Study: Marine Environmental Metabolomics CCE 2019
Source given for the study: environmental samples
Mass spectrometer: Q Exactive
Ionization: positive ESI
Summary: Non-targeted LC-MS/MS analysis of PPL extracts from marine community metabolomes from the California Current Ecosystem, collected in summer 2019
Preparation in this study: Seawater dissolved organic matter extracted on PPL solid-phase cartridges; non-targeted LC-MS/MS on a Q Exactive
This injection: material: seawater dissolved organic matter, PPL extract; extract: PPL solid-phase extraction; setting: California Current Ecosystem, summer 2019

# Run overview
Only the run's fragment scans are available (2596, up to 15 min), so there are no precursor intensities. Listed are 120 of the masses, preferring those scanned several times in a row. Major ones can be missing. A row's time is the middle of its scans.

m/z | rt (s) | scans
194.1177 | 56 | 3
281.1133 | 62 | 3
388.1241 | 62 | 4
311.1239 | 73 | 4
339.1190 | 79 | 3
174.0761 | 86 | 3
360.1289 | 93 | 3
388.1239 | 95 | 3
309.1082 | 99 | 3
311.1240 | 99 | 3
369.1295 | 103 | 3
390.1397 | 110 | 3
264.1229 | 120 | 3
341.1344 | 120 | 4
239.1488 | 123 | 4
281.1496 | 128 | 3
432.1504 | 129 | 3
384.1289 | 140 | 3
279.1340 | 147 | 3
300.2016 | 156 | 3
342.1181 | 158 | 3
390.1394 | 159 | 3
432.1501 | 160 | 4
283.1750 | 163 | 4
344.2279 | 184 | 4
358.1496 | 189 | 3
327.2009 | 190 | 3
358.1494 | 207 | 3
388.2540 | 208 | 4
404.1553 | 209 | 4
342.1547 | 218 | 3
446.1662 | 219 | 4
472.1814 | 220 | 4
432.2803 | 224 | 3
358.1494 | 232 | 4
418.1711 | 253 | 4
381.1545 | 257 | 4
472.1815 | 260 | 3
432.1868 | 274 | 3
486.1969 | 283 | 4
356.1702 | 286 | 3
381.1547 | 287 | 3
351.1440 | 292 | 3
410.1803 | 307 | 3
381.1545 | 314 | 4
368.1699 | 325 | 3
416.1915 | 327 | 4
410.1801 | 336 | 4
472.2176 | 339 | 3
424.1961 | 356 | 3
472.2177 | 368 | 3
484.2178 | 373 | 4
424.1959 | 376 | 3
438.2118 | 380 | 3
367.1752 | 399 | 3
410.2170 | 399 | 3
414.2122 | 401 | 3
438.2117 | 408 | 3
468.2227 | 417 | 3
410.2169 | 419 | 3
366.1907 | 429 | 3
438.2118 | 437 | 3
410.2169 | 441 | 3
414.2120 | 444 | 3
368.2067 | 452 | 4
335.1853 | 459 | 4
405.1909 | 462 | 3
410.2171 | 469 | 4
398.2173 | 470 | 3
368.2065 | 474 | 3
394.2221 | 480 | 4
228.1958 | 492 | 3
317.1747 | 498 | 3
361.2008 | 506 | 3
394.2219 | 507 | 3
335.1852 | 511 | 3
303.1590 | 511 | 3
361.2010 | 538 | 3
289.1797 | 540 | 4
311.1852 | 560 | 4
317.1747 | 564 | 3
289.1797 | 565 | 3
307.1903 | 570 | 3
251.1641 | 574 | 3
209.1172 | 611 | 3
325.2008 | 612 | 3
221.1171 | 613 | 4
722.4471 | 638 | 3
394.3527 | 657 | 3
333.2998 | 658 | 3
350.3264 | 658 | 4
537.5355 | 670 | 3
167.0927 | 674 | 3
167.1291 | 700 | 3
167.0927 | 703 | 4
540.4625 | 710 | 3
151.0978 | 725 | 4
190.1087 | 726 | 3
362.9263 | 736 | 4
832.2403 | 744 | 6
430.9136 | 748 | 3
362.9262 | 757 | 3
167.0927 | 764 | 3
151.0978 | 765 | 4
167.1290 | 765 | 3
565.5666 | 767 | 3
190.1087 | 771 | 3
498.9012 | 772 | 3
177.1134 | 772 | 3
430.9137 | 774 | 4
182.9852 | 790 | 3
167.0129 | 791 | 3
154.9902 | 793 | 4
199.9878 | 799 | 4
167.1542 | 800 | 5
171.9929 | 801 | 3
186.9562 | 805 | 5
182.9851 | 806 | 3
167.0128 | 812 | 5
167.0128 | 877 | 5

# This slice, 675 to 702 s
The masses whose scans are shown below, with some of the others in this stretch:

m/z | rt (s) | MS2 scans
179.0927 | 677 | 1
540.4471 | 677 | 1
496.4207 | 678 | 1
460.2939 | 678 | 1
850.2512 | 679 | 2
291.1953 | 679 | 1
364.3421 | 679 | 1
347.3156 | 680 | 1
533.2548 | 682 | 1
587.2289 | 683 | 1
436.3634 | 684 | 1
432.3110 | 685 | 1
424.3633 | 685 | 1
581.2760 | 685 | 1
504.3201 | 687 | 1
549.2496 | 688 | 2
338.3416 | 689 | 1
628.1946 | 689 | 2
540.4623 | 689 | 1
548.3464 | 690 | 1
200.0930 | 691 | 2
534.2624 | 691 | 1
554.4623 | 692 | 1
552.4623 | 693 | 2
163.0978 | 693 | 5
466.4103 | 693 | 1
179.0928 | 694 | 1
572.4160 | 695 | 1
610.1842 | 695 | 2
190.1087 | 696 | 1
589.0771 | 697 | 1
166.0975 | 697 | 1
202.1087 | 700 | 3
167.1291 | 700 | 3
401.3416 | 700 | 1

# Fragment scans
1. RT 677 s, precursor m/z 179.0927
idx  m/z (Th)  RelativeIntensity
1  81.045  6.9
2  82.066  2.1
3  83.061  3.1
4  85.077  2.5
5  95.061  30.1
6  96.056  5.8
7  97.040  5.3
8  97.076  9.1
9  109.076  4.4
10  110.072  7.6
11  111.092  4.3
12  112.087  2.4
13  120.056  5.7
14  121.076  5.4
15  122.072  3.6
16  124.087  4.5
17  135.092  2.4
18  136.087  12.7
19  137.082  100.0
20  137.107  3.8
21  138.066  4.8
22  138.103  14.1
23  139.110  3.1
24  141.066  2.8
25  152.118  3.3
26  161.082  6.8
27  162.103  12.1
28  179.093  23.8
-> Ion formula C8H11N4O+; adduct and structure open. Confidence 0.97.
Peak formulas, by exact mass: m/z 81.045 C4H5N2+; m/z 95.061 C5H7N2+; m/z 96.056 C4H6N3+; m/z 97.040 C4H5N2O+; m/z 97.076 C5H9N2+; m/z 109.076 C6H9N2+; m/z 110.072 C5H8N3+; m/z 111.092 C6H11N2+; m/z 120.056 C6H6N3+; m/z 121.076 C7H9N2+; m/z 124.087 C6H10N3+; m/z 136.087 C7H10N3+; m/z 137.082 C6H9N4+; m/z 138.066 C6H8N3O+; m/z 161.082 C8H9N4+; m/z 179.093 precursor

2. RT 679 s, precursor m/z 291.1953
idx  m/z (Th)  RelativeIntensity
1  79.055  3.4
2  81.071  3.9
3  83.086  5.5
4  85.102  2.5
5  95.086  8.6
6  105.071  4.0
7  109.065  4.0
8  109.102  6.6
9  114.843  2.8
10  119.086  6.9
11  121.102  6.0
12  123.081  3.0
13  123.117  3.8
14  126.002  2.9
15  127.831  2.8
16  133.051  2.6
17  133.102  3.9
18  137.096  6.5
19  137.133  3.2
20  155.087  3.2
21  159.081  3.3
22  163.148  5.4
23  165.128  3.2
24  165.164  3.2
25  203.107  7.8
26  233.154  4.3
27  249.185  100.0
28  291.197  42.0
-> Ion formula C18H27O3+; adduct and structure open. Confidence 1.00.
Structure candidates for C18H26O3 [M+H]+, most likely first: 0.16 Inocoterone acetate, CCC1=C2CCC3(C)C(OC(C)=O)CCC3C2CCC1=O; 0.84 something else
Peak formulas, by exact mass: m/z 83.086 C6H11+; m/z 95.086 C7H11+; m/z 105.071 C8H9+; m/z 109.102 C8H13+; m/z 119.086 C9H11+; m/z 121.102 C9H13+; m/z 137.096 C9H13O+; m/z 163.148 C12H19+; m/z 203.107 C13H15O2+; m/z 233.154 C15H21O2+; m/z 249.185 C16H25O2+; m/z 291.197 precursor

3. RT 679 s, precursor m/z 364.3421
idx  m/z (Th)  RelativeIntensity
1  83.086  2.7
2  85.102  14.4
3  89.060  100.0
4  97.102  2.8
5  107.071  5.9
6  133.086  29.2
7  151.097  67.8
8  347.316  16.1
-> [M+NH4]+ of C20H42O4; a weak lead is 2-[2-(2-tetradecoxyethoxy)ethoxy]ethanol, CCCCCCCCCCCCCCOCCOCCOCCO or something close to it. Confidence 0.61. Class: Organooxygen compounds.
Peak formulas, by exact mass: m/z 85.102 C6H13+; m/z 107.071 C4H11O3+; m/z 151.097 C6H15O4+

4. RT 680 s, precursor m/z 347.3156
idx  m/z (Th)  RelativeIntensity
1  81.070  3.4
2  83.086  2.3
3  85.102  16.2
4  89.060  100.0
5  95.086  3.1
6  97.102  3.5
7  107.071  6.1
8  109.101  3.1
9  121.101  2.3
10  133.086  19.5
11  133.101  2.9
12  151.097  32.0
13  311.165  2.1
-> Comes out with scan 3, and together they fit one molecule, C20H42O4, as [M+NH4]+ there and [M+H]+ here. The ion is then C20H43O4+.
Peak formulas, by exact mass: m/z 85.102 C6H13+; m/z 107.071 C4H11O3+; m/z 151.097 C6H15O4+

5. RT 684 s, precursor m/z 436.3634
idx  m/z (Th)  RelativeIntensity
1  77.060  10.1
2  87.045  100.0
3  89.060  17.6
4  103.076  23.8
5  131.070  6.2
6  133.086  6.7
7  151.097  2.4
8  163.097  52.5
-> Tentative composition C23H50NO6+. Confidence 0.54.
Peak formulas, by exact mass: m/z 77.060 C3H9O2+; m/z 87.045 C4H7O2+; m/z 103.076 C5H11O2+; m/z 131.070 C6H11O3+; m/z 163.097 C7H15O4+

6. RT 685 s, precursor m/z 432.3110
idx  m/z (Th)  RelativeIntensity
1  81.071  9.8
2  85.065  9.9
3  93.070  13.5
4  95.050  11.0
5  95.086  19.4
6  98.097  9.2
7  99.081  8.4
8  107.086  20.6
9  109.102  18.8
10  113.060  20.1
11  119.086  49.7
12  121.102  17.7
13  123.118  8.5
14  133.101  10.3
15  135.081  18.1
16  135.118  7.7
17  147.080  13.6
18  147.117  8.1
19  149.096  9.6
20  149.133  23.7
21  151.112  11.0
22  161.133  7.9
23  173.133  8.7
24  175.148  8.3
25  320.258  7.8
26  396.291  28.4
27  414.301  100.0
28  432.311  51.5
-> Ion formula C26H42NO4+; adduct and structure open. Confidence 1.00.
Peak formulas, by exact mass: m/z 81.071 C6H9+; m/z 85.065 C5H9O+; m/z 93.070 C7H9+; m/z 95.050 C6H7O+; m/z 95.086 C7H11+; m/z 98.097 C6H12N+; m/z 99.081 C6H11O+; m/z 107.086 C8H11+; m/z 109.102 C8H13+; m/z 113.060 C6H9O2+; m/z 119.086 C9H11+; m/z 121.102 C9H13+; m/z 123.118 C9H15+; m/z 133.101 C10H13+; m/z 135.081 C9H11O+; m/z 135.118 C10H15+; m/z 147.080 C10H11O+; m/z 147.117 C11H15+; m/z 149.096 C10H13O+; m/z 149.133 C11H17+; m/z 151.112 C10H15O+; m/z 161.133 C12H17+; m/z 173.133 C13H17+; m/z 175.148 C13H19+; m/z 396.291 C26H38NO2+; m/z 414.301 C26H40NO3+; m/z 432.311 precursor

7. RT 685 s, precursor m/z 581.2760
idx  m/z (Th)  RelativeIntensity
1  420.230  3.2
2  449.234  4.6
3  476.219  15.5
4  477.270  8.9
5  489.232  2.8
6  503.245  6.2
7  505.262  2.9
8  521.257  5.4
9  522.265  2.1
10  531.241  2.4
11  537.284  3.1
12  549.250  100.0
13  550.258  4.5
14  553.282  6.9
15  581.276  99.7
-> Likely formula C34H36N4O5 ([M+H]+, ion C34H37N4O5+). Confidence 0.96. Class: Tetrapyrroles and derivatives.
Structure candidates for C34H36N4O5 [M+H]+, most likely first: 0.33 C=CC1=C(C)c2cc3nc(c4c5[nH]c(cc6[nH]c(cc1n2)C(C)C6CC)c(C)c5C(=O)OC4=O)C(CCC(=O)OC)C3C; 0.67 something else
Peak formulas, by exact mass: m/z 449.234 C28H33O5+; m/z 476.219 C27H30N3O5+; m/z 503.245 C32H31N4O2+; m/z 521.257 C32H33N4O3+; m/z 549.250 C33H33N4O4+; m/z 553.282 C33H37N4O4+; m/z 581.276 precursor

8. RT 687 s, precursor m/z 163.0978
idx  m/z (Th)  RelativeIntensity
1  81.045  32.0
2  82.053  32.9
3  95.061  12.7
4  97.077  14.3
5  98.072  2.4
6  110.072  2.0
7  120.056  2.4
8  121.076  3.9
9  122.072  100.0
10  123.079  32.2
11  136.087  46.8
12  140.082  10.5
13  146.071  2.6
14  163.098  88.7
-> Ion formula C8H11N4+; adduct and structure open. Confidence 1.00.
Peak formulas, by exact mass: m/z 81.045 C4H5N2+; m/z 95.061 C5H7N2+; m/z 97.077 C5H9N2+; m/z 122.072 C6H8N3+; m/z 123.079 C6H9N3+•; m/z 136.087 C7H10N3+; m/z 163.098 precursor

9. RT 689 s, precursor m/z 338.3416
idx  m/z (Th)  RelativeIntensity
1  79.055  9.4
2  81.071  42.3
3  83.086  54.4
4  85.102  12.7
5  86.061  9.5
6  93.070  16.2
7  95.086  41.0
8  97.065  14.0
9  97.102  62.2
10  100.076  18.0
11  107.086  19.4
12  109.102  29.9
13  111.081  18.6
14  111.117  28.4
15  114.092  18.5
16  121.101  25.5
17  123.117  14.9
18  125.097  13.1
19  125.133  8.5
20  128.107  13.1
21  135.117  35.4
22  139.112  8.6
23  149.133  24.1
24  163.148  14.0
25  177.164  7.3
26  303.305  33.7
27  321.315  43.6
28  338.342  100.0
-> Ion formula C22H44NO+; adduct and structure open. Confidence 1.00. Class: Fatty Acyls.
Peak formulas, by exact mass: m/z 79.055 C6H7+; m/z 81.071 C6H9+; m/z 83.086 C6H11+; m/z 85.102 C6H13+; m/z 86.061 C4H8NO+; m/z 93.070 C7H9+; m/z 95.086 C7H11+; m/z 97.065 C6H9O+; m/z 97.102 C7H13+; m/z 100.076 C5H10NO+; m/z 107.086 C8H11+; m/z 109.102 C8H13+; m/z 111.081 C7H11O+; m/z 111.117 C8H15+; m/z 114.092 C6H12NO+; m/z 121.101 C9H13+; m/z 123.117 C9H15+; m/z 125.097 C8H13O+; m/z 125.133 C9H17+; m/z 128.107 C7H14NO+; m/z 135.117 C10H15+; m/z 139.112 C9H15O+; m/z 149.133 C11H17+; m/z 163.148 C12H19+; m/z 177.164 C13H21+; m/z 338.342 precursor

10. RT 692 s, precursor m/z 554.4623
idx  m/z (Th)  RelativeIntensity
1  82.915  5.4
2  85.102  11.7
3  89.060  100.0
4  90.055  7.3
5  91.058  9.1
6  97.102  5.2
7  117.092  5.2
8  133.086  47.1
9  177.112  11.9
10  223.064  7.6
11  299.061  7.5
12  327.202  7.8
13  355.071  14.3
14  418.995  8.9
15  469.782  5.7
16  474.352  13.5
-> Likely formula C29H60O8 ([M+NH4]+, ion C29H64NO8+). Confidence 0.93. Class: Organooxygen compounds.
Structure candidates for C29H60O8 [M+NH4]+, most likely first: 0.43 CCCCCCCCCCCCCCCOCCOCCOCCOCCOCCOCCOCCO; 0.04 CC(C)CCCC(C)CCCC(C)CCOCCOCCOCCOCCOCCOCCOCCO; 0.53 something else
Peak formulas, by exact mass: m/z 85.102 C6H13+; m/z 97.102 C7H13+; m/z 117.092 C6H13O2+; m/z 327.202 C14H31O8+

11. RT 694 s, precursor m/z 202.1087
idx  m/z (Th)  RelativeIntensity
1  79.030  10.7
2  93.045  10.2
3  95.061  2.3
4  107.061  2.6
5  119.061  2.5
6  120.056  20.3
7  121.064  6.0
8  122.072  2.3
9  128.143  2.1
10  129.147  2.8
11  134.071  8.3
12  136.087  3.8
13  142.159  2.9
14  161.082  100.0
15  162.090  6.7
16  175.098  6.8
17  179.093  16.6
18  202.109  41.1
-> Ion formula C10H12N5+; adduct and structure open. Confidence 0.99.
Peak formulas, by exact mass: m/z 79.030 C4H3N2+; m/z 93.045 C5H5N2+; m/z 120.056 C6H6N3+; m/z 134.071 C7H8N3+; m/z 161.082 C8H9N4+; m/z 175.098 C9H11N4+; m/z 202.109 precursor

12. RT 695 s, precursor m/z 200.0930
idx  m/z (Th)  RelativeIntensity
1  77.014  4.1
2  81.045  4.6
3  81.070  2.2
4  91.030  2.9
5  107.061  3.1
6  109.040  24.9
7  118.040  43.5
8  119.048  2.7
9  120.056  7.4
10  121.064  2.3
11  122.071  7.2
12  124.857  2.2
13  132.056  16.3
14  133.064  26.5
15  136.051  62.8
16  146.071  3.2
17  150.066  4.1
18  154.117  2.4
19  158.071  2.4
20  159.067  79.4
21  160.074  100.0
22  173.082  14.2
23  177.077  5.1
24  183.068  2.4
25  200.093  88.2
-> Ion formula C10H10N5+; adduct and structure open. Confidence 0.93.
Peak formulas, by exact mass: m/z 77.014 C4HN2+; m/z 81.045 C4H5N2+; m/z 118.040 C6H4N3+; m/z 120.056 C6H6N3+; m/z 122.071 C6H8N3+; m/z 132.056 C7H6N3+; m/z 133.064 C7H7N3+•; m/z 159.067 C8H7N4+; m/z 160.074 C8H8N4+•; m/z 173.082 C9H9N4+; m/z 200.093 precursor

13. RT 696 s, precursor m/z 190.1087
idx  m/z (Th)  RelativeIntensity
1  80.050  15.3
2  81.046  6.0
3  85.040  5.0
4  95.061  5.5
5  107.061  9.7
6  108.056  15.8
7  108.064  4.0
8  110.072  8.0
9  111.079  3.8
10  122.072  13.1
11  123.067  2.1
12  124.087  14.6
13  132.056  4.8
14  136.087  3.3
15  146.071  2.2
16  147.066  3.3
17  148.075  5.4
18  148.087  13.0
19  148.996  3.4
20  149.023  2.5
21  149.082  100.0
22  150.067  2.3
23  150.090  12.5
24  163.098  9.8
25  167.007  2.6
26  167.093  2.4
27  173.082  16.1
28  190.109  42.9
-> Ion formula C9H12N5+; adduct and structure open. Confidence 0.99.
Peak formulas, by exact mass: m/z 80.050 C5H6N+; m/z 81.046 C4H5N2+; m/z 95.061 C5H7N2+; m/z 107.061 C6H7N2+; m/z 108.056 C5H6N3+; m/z 110.072 C5H8N3+; m/z 122.072 C6H8N3+; m/z 124.087 C6H10N3+; m/z 132.056 C7H6N3+; m/z 148.087 C8H10N3+; m/z 149.082 C7H9N4+; m/z 150.090 C7H10N4+•; m/z 163.098 C8H11N4+; m/z 173.082 C9H9N4+; m/z 190.109 precursor

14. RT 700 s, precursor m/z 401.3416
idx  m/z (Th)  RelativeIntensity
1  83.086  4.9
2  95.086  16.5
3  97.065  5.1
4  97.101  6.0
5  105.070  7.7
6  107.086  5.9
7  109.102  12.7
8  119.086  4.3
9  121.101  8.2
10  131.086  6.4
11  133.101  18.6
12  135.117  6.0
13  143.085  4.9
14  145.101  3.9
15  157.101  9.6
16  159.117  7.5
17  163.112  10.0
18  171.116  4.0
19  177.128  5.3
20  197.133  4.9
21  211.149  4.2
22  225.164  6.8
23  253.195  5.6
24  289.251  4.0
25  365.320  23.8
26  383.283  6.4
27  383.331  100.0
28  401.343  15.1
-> Ion formula C27H45O2+; adduct and structure open. Confidence 1.00. Class: Steroids and steroid derivatives.
Peak formulas, by exact mass: m/z 83.086 C6H11+; m/z 95.086 C7H11+; m/z 97.065 C6H9O+; m/z 97.101 C7H13+; m/z 105.070 C8H9+; m/z 107.086 C8H11+; m/z 109.102 C8H13+; m/z 119.086 C9H11+; m/z 121.101 C9H13+; m/z 131.086 C10H11+; m/z 133.101 C10H13+; m/z 135.117 C10H15+; m/z 143.085 C11H11+; m/z 157.101 C12H13+; m/z 159.117 C12H15+; m/z 163.112 C11H15O+; m/z 177.128 C12H17O+; m/z 197.133 C15H17+; m/z 211.149 C16H19+; m/z 383.331 C27H43O+; m/z 401.343 precursor

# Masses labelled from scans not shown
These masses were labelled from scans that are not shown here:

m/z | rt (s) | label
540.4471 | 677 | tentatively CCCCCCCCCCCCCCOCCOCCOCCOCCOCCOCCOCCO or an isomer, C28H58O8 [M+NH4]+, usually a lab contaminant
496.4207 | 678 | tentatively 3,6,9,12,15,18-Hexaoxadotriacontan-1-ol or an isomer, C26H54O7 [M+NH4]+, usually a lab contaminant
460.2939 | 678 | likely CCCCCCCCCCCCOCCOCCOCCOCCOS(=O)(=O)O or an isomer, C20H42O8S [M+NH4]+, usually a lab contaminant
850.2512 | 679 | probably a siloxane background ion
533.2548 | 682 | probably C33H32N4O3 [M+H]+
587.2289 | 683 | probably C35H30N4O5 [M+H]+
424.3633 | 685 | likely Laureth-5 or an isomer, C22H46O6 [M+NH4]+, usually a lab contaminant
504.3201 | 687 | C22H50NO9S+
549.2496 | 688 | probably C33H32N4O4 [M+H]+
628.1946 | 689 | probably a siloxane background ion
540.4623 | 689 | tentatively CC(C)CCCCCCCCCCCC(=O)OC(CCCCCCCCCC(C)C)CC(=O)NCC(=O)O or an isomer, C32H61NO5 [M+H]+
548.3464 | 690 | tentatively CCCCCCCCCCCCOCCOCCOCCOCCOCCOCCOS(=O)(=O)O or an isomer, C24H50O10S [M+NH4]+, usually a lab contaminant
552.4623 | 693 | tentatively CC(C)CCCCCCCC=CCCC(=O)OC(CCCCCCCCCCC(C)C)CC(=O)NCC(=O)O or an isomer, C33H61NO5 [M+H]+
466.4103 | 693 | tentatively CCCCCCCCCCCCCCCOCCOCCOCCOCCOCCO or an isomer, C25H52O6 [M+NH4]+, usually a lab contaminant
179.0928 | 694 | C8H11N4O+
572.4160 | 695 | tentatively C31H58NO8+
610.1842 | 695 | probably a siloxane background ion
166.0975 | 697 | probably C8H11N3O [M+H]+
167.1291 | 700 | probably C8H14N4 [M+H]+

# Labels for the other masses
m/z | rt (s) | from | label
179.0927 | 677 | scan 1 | C8H11N4O+
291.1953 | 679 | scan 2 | C18H27O3+
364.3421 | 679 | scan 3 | tentatively 2-[2-(2-tetradecoxyethoxy)ethoxy]ethanol or an isomer, C20H42O4 [M+NH4]+, usually a lab contaminant
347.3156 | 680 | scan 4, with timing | probably [M+H]+ of the molecule that gives 364.3421 (tentatively 2-[2-(2-tetradecoxyethoxy)ethoxy]ethanol or an isomer), usually a lab contaminant
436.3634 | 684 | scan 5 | tentatively C23H50NO6+
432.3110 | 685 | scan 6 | C26H42NO4+
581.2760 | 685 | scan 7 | probably C34H36N4O5 [M+H]+
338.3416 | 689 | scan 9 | C22H44NO+
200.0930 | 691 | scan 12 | C10H10N5+
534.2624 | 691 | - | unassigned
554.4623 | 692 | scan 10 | probably C29H60O8 [M+NH4]+
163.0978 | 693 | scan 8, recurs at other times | C8H11N4+ (perhaps background, or a peak's tail)
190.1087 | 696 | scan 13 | C9H12N5+
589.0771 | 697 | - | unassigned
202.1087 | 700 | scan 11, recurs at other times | C10H12N5+ (perhaps background, or a peak's tail)
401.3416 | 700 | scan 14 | C27H45O2+

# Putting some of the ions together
- At 679 s, 2 masses probably come from one molecule, tentatively 2-[2-(2-tetradecoxyethoxy)ethoxy]ethanol or an isomer (C20H42O4), usually a lab contaminant: 364.3421 [M+NH4]+ and 347.3156 [M+H]+.